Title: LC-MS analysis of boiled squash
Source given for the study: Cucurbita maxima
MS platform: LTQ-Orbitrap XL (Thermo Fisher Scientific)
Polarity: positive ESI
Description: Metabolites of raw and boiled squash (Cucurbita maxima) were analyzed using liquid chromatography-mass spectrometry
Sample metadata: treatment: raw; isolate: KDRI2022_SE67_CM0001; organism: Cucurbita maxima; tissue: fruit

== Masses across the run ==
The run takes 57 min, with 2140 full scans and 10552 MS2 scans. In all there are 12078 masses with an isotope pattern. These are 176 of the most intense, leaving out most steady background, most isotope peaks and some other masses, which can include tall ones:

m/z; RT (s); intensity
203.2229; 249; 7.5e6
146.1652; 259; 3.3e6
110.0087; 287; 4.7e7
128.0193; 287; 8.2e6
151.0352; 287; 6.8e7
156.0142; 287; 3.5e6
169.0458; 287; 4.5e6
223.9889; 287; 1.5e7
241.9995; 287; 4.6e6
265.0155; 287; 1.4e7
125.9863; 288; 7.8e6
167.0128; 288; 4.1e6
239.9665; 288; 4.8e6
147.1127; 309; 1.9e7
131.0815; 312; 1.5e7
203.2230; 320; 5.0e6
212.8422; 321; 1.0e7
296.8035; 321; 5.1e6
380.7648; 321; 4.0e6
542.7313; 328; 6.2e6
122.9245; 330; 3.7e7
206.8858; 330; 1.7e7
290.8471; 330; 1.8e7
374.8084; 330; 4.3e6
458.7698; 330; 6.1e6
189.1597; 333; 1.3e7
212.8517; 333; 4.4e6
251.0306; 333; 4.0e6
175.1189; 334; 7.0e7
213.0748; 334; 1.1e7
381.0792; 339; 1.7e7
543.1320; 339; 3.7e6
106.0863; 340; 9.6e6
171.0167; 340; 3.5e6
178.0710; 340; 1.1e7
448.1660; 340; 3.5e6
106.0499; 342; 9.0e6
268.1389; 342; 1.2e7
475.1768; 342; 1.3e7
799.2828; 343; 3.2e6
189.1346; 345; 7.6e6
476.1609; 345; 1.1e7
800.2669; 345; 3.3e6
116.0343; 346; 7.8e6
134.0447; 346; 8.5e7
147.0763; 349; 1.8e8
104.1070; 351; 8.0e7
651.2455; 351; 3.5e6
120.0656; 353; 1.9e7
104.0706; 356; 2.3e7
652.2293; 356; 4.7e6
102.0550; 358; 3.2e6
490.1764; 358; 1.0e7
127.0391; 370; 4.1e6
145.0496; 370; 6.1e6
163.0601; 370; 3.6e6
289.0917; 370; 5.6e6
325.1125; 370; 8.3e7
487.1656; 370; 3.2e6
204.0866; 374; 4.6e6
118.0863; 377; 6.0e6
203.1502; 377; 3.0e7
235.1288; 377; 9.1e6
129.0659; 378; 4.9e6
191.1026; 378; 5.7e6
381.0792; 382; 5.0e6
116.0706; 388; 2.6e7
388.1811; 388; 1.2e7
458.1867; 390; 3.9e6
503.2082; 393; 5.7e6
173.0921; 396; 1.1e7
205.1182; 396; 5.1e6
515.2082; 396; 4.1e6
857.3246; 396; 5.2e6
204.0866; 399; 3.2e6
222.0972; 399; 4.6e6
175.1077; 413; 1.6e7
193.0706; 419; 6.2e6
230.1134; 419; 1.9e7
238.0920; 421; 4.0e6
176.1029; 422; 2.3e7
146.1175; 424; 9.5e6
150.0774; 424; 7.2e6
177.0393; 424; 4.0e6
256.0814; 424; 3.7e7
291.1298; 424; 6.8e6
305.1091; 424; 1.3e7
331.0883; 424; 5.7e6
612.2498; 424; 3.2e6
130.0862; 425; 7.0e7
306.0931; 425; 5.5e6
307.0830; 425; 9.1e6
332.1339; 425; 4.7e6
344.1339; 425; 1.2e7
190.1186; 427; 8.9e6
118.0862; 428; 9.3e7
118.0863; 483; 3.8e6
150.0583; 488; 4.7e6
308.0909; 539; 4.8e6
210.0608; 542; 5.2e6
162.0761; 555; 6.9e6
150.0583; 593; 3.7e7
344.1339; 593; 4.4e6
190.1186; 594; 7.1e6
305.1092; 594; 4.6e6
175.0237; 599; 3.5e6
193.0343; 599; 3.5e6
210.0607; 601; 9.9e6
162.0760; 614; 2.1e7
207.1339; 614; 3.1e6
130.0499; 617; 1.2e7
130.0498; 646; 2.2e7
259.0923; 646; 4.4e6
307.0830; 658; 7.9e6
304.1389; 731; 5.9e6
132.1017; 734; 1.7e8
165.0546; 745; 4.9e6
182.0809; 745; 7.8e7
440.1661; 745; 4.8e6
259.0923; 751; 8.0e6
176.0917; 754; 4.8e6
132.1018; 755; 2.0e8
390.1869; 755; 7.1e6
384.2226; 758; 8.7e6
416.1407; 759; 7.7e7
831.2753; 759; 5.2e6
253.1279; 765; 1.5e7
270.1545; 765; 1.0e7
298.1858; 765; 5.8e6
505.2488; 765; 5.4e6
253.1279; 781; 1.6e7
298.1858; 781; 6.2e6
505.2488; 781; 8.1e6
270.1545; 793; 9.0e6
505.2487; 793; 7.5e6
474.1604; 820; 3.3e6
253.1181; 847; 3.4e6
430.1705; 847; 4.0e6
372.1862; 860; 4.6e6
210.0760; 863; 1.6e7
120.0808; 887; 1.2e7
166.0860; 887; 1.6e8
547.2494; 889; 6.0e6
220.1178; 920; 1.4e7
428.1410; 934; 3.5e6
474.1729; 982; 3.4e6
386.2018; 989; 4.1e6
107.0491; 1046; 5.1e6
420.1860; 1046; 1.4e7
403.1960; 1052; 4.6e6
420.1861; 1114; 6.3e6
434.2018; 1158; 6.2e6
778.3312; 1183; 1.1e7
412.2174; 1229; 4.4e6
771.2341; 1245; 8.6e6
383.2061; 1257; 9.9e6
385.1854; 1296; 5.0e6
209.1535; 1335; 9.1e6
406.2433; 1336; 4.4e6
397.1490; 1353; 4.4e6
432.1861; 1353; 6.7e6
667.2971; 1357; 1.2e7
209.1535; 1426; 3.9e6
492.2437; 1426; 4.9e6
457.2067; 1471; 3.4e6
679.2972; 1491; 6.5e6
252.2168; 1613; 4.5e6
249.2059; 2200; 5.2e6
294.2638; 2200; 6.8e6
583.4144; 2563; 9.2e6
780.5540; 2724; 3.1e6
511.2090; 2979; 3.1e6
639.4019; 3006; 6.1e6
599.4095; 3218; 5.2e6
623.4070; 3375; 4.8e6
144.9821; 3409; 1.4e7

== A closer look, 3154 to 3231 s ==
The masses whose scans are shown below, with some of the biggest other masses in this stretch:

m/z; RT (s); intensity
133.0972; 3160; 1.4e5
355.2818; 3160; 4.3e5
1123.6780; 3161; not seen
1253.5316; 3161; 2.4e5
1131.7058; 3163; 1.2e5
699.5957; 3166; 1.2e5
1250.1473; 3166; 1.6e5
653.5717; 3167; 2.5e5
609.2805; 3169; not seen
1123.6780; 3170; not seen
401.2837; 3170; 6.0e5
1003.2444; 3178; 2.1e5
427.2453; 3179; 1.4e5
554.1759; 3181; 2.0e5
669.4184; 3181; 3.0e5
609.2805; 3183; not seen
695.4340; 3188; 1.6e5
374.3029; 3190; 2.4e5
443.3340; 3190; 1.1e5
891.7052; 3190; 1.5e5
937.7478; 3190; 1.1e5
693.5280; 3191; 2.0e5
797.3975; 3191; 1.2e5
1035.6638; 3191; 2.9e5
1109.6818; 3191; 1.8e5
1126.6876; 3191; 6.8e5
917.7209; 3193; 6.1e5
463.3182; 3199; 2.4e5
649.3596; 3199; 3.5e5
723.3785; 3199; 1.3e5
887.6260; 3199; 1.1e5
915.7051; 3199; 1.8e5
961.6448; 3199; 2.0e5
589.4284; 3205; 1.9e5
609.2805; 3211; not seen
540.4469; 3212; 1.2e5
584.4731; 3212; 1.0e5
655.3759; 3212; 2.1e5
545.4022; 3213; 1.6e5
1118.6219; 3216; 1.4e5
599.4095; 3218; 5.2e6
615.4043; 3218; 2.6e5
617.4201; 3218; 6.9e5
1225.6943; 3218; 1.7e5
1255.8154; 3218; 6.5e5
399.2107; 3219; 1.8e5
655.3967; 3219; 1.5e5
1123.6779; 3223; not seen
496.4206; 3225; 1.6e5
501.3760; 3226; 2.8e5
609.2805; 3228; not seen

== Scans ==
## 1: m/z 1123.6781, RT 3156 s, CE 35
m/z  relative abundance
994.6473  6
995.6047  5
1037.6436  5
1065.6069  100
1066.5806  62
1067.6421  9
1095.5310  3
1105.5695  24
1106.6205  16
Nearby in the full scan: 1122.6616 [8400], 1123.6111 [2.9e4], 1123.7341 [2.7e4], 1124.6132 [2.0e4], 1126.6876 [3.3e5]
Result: Best ion formula, uncertain: C60H92N8NaO11+. This scan alone may not settle the call. Much of the strong signal is not assigned to this ion.

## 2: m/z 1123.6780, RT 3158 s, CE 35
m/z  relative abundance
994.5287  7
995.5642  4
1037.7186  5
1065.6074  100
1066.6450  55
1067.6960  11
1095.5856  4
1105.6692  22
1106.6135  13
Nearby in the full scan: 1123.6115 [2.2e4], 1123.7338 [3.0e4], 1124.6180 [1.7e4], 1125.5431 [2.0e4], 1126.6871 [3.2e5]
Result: Tentatively Aureobasidin A, CCC(C)C1NC(=O)C2CCCN2C(=O)C(Cc2ccccc2)N(C)C(=O)C(Cc2ccccc2)NC(=O)C(C(C)C)N(C)C(=O)C(C(C)CC)OC(=O)C(C(C)(C)O)N(C)C(=O)C(CC(C)C)NC(=O)C(C(C)C)N(C)C1=O or a related isomer (C60H92N8O11, [M+Na]+). This scan alone may not settle the call.
Peak assignments: 994.5287 C52H73N7NaO11+; 1065.6074 C56H82N8NaO11+ loss of C4H10; 1066.6450 C59H89N5NaO11+ loss of CH3N3; 1105.6692 C60H90N8NaO10+ loss of H2O
Chance of each structure for C60H92N8O11 [M+Na]+: 14% Aureobasidin A, CCC(C)C1NC(=O)C2CCCN2C(=O)C(Cc2ccccc2)N(C)C(=O)C(Cc2ccccc2)NC(=O)C(C(C)C)N(C)C(=O)C(C(C)CC)OC(=O)C(C(C)(C)O)N(C)C(=O)C(CC(C)C)NC(=O)C(C(C)C)N(C)C1=O; 86% not listed

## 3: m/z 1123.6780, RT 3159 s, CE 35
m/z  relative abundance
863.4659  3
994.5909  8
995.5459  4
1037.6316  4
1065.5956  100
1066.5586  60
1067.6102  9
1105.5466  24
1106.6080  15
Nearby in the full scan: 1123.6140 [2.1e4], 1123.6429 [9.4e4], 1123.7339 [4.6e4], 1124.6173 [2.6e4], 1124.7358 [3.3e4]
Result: Tentatively Aureobasidin A, CCC(C)C1NC(=O)C2CCCN2C(=O)C(Cc2ccccc2)N(C)C(=O)C(Cc2ccccc2)NC(=O)C(C(C)C)N(C)C(=O)C(C(C)CC)OC(=O)C(C(C)(C)O)N(C)C(=O)C(CC(C)C)NC(=O)C(C(C)C)N(C)C1=O or a related isomer (C60H92N8O11, [M+Na]+). This scan alone may not settle the call.
Peak assignments: 995.5459 C53H76N6NaO11+; 1065.5956 C56H82N8NaO11+ loss of C4H10; 1067.6102 C56H84N8NaO11+ loss of C4H8
Chance of each structure for C60H92N8O11 [M+Na]+: 14% Aureobasidin A, CCC(C)C1NC(=O)C2CCCN2C(=O)C(Cc2ccccc2)N(C)C(=O)C(Cc2ccccc2)NC(=O)C(C(C)C)N(C)C(=O)C(C(C)CC)OC(=O)C(C(C)(C)O)N(C)C(=O)C(CC(C)C)NC(=O)C(C(C)C)N(C)C1=O; 86% not listed

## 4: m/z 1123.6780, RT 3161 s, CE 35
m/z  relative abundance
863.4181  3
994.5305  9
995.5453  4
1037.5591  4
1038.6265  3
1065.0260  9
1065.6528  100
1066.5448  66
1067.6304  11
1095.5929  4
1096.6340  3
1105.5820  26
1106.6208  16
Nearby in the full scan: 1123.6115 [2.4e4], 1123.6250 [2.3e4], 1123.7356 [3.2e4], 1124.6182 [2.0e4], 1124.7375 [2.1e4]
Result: Best ion formula, uncertain: C60H92N8NaO11+. This scan alone may not settle the call.

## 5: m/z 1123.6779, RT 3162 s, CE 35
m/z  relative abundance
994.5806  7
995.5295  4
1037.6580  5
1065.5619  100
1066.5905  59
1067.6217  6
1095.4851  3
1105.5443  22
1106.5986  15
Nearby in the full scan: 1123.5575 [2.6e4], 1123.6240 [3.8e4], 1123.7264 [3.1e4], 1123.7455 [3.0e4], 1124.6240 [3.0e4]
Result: Best ion formula, uncertain: C60H92N8NaO11+. This scan alone may not settle the call. Much of the strong signal is not assigned to this ion.

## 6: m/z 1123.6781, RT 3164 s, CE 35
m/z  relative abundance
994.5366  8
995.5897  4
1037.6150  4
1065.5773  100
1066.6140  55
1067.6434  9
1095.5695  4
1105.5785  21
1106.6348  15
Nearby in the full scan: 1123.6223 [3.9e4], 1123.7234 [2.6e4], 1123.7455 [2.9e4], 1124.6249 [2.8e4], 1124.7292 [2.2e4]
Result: Best ion formula, uncertain: C60H92N8NaO11+. This scan alone may not settle the call. Much of the strong signal is not assigned to this ion.

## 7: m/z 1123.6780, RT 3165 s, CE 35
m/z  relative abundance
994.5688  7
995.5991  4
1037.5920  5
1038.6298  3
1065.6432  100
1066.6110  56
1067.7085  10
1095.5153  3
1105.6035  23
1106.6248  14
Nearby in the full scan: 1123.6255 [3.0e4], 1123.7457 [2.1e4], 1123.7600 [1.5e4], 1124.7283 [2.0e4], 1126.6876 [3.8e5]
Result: Best ion formula, uncertain: C60H92N8NaO11+. This scan alone may not settle the call.

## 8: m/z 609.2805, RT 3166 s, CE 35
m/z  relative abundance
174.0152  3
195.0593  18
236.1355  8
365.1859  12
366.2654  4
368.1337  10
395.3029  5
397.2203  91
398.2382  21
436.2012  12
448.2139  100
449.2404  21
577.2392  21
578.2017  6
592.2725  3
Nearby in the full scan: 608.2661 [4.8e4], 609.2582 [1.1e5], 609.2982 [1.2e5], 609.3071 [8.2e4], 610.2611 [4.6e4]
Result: Tentatively Reserpine, COC(=O)C1C2CC3c4[nH]c5cc(OC)ccc5c4CCN3CC2CC(OC(=O)c2cc(OC)c(OC)c(OC)c2)C1OC (C33H40N2O9, [M+H]+). This scan alone may not settle the call.
Peak assignments: 195.0593 C5H11N2O6+; 365.1859 C22H25N2O3+; 368.1337 C17H22NO8+; 448.2139 C27H30NO5+
Chance of each structure for C33H40N2O9 [M+H]+: 52% Reserpine, COC(=O)C1C2CC3c4[nH]c5cc(OC)ccc5c4CCN3CC2CC(OC(=O)c2cc(OC)c(OC)c(OC)c2)C1OC; 12% Methoserpidine, COC(=O)C1C2CC3c4[nH]c5ccc(OC)cc5c4CCN3CC2CC(OC(=O)c2cc(OC)c(OC)c(OC)c2)C1OC; 36% not listed

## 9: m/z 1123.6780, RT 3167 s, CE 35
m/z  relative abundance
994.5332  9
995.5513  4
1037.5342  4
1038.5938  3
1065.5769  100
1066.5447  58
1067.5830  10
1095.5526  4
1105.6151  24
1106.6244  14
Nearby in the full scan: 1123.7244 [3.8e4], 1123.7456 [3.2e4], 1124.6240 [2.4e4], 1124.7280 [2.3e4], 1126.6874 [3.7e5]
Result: Best ion formula, uncertain: C60H92N8NaO11+. This scan alone may not settle the call. Much of the strong signal is not assigned to this ion.

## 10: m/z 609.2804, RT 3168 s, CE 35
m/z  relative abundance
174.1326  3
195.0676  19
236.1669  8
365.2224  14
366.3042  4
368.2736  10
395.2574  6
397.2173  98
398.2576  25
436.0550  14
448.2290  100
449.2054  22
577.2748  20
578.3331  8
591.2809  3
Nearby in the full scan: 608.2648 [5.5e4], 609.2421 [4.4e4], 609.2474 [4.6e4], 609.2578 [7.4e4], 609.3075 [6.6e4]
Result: Tentatively Reserpine, COC(=O)C1C2CC3c4[nH]c5cc(OC)ccc5c4CCN3CC2CC(OC(=O)c2cc(OC)c(OC)c(OC)c2)C1OC (C33H40N2O9, [M+H]+).
Peak assignments: 365.2224 C23H29N2O2+; 449.2054 C26H29N2O5+
Chance of each structure for C33H40N2O9 [M+H]+: 56% Reserpine, COC(=O)C1C2CC3c4[nH]c5cc(OC)ccc5c4CCN3CC2CC(OC(=O)c2cc(OC)c(OC)c(OC)c2)C1OC; 16% Methoserpidine, COC(=O)C1C2CC3c4[nH]c5ccc(OC)cc5c4CCN3CC2CC(OC(=O)c2cc(OC)c(OC)c(OC)c2)C1OC; 28% not listed

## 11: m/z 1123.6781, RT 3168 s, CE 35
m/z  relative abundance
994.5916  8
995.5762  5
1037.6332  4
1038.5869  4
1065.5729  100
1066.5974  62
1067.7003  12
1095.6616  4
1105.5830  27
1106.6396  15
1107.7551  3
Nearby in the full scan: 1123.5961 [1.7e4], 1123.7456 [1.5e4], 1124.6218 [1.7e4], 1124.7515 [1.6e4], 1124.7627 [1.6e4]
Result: Best ion formula, uncertain: C60H92N8NaO11+. This scan alone may not settle the call. Much of the strong signal is not assigned to this ion.

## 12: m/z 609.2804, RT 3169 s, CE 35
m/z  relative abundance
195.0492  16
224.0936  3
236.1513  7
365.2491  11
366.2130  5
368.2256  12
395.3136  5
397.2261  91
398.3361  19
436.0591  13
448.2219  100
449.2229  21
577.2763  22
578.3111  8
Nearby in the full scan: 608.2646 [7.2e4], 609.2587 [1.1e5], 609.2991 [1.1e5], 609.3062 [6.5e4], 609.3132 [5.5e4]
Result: Tentatively Reserpine, COC(=O)C1C2CC3c4[nH]c5cc(OC)ccc5c4CCN3CC2CC(OC(=O)c2cc(OC)c(OC)c(OC)c2)C1OC (C33H40N2O9, [M+H]+). This scan alone may not settle the call.
Peak assignments: 195.0492 C6H11O7+; 365.2491 C25H33O2+; 366.2130 C16H32NO8+; 397.2261 C27H29N2O+
Chance of each structure for C33H40N2O9 [M+H]+: 52% Reserpine, COC(=O)C1C2CC3c4[nH]c5cc(OC)ccc5c4CCN3CC2CC(OC(=O)c2cc(OC)c(OC)c(OC)c2)C1OC; 14% Methoserpidine, COC(=O)C1C2CC3c4[nH]c5ccc(OC)cc5c4CCN3CC2CC(OC(=O)c2cc(OC)c(OC)c(OC)c2)C1OC; 34% not listed

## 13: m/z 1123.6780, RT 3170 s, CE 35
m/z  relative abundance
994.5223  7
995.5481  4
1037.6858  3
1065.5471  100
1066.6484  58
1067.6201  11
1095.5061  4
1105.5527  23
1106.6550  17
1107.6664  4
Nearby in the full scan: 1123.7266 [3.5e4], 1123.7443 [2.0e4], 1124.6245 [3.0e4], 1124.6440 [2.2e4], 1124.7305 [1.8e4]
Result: Best ion formula, uncertain: C60H92N8NaO11+. This scan alone may not settle the call. Much of the strong signal is not assigned to this ion.

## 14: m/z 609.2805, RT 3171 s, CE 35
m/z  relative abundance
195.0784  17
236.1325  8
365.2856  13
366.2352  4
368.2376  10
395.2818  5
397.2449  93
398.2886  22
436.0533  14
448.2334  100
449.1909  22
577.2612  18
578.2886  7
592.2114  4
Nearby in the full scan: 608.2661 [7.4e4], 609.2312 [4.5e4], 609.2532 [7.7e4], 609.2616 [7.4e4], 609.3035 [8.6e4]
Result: Best ion formula, uncertain: C33H41N2O9+. This scan alone may not settle the call.

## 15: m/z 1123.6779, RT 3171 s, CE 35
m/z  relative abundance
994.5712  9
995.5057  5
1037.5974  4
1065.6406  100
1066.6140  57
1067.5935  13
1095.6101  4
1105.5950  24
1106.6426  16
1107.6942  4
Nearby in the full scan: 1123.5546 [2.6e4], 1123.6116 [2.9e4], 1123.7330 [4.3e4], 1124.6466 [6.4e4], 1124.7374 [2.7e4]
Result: Best ion formula, uncertain: C60H92N8NaO11+.

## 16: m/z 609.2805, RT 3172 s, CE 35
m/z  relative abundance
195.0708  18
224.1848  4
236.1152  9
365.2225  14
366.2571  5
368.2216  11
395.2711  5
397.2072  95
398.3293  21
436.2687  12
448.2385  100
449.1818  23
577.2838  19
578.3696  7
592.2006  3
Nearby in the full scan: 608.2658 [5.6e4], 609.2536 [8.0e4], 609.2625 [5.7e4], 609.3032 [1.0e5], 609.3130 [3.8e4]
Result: Tentatively Reserpine, COC(=O)C1C2CC3c4[nH]c5cc(OC)ccc5c4CCN3CC2CC(OC(=O)c2cc(OC)c(OC)c(OC)c2)C1OC (C33H40N2O9, [M+H]+).
Peak assignments: 365.2225 C23H29N2O2+; 368.2216 C23H30NO3+; 449.1818 C23H29O9+
Chance of each structure for C33H40N2O9 [M+H]+: 56% Reserpine, COC(=O)C1C2CC3c4[nH]c5cc(OC)ccc5c4CCN3CC2CC(OC(=O)c2cc(OC)c(OC)c(OC)c2)C1OC; 17% Methoserpidine, COC(=O)C1C2CC3c4[nH]c5ccc(OC)cc5c4CCN3CC2CC(OC(=O)c2cc(OC)c(OC)c(OC)c2)C1OC; 27% not listed

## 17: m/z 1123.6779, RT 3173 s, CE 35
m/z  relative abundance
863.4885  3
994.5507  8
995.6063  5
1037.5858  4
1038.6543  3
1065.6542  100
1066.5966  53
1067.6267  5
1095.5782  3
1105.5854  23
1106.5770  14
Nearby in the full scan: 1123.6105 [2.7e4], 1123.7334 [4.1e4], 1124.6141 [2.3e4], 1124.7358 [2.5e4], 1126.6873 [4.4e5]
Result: Best ion formula, uncertain: C60H92N8NaO11+. This scan alone may not settle the call.

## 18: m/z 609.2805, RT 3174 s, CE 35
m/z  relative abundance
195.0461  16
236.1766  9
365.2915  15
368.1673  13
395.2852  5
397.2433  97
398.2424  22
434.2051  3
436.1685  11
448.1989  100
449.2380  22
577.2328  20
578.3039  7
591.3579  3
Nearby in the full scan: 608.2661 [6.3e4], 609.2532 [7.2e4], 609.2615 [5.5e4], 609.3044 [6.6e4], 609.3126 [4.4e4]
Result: Tentatively Reserpine, COC(=O)C1C2CC3c4[nH]c5cc(OC)ccc5c4CCN3CC2CC(OC(=O)c2cc(OC)c(OC)c(OC)c2)C1OC (C33H40N2O9, [M+H]+). This scan alone may not settle the call.
Peak assignments: 448.1989 C23H30NO8+
Chance of each structure for C33H40N2O9 [M+H]+: 57% Reserpine, COC(=O)C1C2CC3c4[nH]c5cc(OC)ccc5c4CCN3CC2CC(OC(=O)c2cc(OC)c(OC)c(OC)c2)C1OC; 6% Methoserpidine, COC(=O)C1C2CC3c4[nH]c5ccc(OC)cc5c4CCN3CC2CC(OC(=O)c2cc(OC)c(OC)c(OC)c2)C1OC; 37% not listed

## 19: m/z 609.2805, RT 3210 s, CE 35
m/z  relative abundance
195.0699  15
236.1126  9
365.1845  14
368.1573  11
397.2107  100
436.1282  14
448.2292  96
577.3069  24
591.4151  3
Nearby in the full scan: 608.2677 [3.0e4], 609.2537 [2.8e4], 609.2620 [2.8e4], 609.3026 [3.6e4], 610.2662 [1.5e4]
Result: Reserpine, COC(=O)C1C2CC3c4[nH]c5cc(OC)ccc5c4CCN3CC2CC(OC(=O)c2cc(OC)c(OC)c(OC)c2)C1OC or a close isomer (C33H40N2O9, [M+H]+).
Peak assignments: 236.1126 C9H18NO6+; 365.1845 C22H25N2O3+; 397.2107 C23H29N2O4+
Chance of each structure for C33H40N2O9 [M+H]+: 44% Reserpine, COC(=O)C1C2CC3c4[nH]c5cc(OC)ccc5c4CCN3CC2CC(OC(=O)c2cc(OC)c(OC)c(OC)c2)C1OC; 24% Methoserpidine, COC(=O)C1C2CC3c4[nH]c5ccc(OC)cc5c4CCN3CC2CC(OC(=O)c2cc(OC)c(OC)c(OC)c2)C1OC; 9% COC(=O)C1=C(OC)C(OC(=O)c2cc(OC)c(OC)c(OC)c2)CC2CN3CCC4c5ccc(OC)cc5NC4C3CC12; 23% not listed

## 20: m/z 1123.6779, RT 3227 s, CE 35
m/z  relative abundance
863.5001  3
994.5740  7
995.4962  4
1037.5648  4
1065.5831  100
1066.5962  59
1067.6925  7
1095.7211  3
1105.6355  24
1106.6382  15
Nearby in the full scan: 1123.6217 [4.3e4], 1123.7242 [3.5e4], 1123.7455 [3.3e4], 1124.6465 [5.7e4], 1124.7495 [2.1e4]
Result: Best ion formula, uncertain: C60H92N8NaO11+. This scan alone may not settle the call. Much of the strong signal is not assigned to this ion.

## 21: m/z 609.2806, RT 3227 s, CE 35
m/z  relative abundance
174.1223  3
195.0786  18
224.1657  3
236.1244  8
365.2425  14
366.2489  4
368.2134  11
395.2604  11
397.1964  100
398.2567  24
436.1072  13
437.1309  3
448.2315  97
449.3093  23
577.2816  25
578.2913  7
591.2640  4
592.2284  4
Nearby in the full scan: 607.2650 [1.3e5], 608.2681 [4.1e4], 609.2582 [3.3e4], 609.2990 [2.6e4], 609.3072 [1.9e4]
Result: Likely Reserpine, COC(=O)C1C2CC3c4[nH]c5cc(OC)ccc5c4CCN3CC2CC(OC(=O)c2cc(OC)c(OC)c(OC)c2)C1OC (C33H40N2O9, [M+H]+). This scan alone may not settle the call.
Peak assignments: 195.0786 C14H11O+; 365.2425 C20H33N2O4+; 449.3093 C30H41O3+
Chance of each structure for C33H40N2O9 [M+H]+: 81% Reserpine, COC(=O)C1C2CC3c4[nH]c5cc(OC)ccc5c4CCN3CC2CC(OC(=O)c2cc(OC)c(OC)c(OC)c2)C1OC; 3% Methoserpidine, COC(=O)C1C2CC3c4[nH]c5ccc(OC)cc5c4CCN3CC2CC(OC(=O)c2cc(OC)c(OC)c(OC)c2)C1OC; 16% not listed

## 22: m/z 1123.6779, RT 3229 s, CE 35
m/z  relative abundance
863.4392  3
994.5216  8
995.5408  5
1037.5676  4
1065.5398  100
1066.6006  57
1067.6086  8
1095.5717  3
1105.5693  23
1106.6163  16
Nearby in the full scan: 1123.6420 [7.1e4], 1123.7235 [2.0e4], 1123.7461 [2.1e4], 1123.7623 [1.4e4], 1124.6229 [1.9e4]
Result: Best ion formula, uncertain: C60H92N8NaO11+. This scan alone may not settle the call. Much of the strong signal is not assigned to this ion.

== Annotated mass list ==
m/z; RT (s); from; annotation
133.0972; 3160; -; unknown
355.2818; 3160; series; probably a PEG-type polymer or detergent, in a series 44.026 Da apart in neutral mass
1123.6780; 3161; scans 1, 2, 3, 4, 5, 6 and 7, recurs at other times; tentatively Aureobasidin A or an isomer, C60H92N8O11 [M+Na]+ (not in the survey scan, so doubtful) (perhaps background, or a peak's tail)
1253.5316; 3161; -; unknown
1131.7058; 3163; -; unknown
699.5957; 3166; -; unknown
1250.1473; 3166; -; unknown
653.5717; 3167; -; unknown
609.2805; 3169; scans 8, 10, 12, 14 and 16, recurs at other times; tentatively Reserpine, C33H40N2O9 [M+H]+, often an added standard (not in the survey scan, so doubtful) (perhaps background, or a peak's tail)
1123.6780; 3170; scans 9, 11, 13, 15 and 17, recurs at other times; tentatively C60H92N8NaO11+ (the spectrum may be mixed) (not in the survey scan, so doubtful) (perhaps background, or a peak's tail)
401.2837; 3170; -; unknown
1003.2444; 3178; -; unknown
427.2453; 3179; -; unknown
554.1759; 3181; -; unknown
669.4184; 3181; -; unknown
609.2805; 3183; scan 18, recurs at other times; tentatively Reserpine, C33H40N2O9 [M+H]+, often an added standard (not in the survey scan, so doubtful) (perhaps background, or a peak's tail)
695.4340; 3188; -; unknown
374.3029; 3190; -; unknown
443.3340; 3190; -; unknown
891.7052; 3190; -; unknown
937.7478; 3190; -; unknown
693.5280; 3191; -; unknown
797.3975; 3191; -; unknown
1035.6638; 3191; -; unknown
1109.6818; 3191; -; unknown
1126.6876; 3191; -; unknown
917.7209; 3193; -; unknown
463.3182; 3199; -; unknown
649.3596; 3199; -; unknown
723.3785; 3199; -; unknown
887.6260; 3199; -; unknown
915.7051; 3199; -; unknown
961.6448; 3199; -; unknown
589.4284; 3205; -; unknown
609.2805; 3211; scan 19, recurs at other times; Reserpine or an isomer, C33H40N2O9 [M+H]+, often an added standard (not in the survey scan, so doubtful) (perhaps background, or a peak's tail)
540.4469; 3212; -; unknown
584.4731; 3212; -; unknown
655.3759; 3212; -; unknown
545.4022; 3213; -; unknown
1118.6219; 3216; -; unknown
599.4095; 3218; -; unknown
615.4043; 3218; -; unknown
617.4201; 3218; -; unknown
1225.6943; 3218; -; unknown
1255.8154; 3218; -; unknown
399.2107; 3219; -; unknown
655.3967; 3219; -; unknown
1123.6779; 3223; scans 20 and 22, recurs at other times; tentatively C60H92N8NaO11+ (the spectrum may be mixed) (not in the survey scan, so doubtful) (perhaps background, or a peak's tail)
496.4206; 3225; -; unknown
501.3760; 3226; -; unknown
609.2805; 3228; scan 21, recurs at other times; likely Reserpine, C33H40N2O9 [M+H]+, often an added standard (not in the survey scan, so doubtful) (perhaps background, or a peak's tail)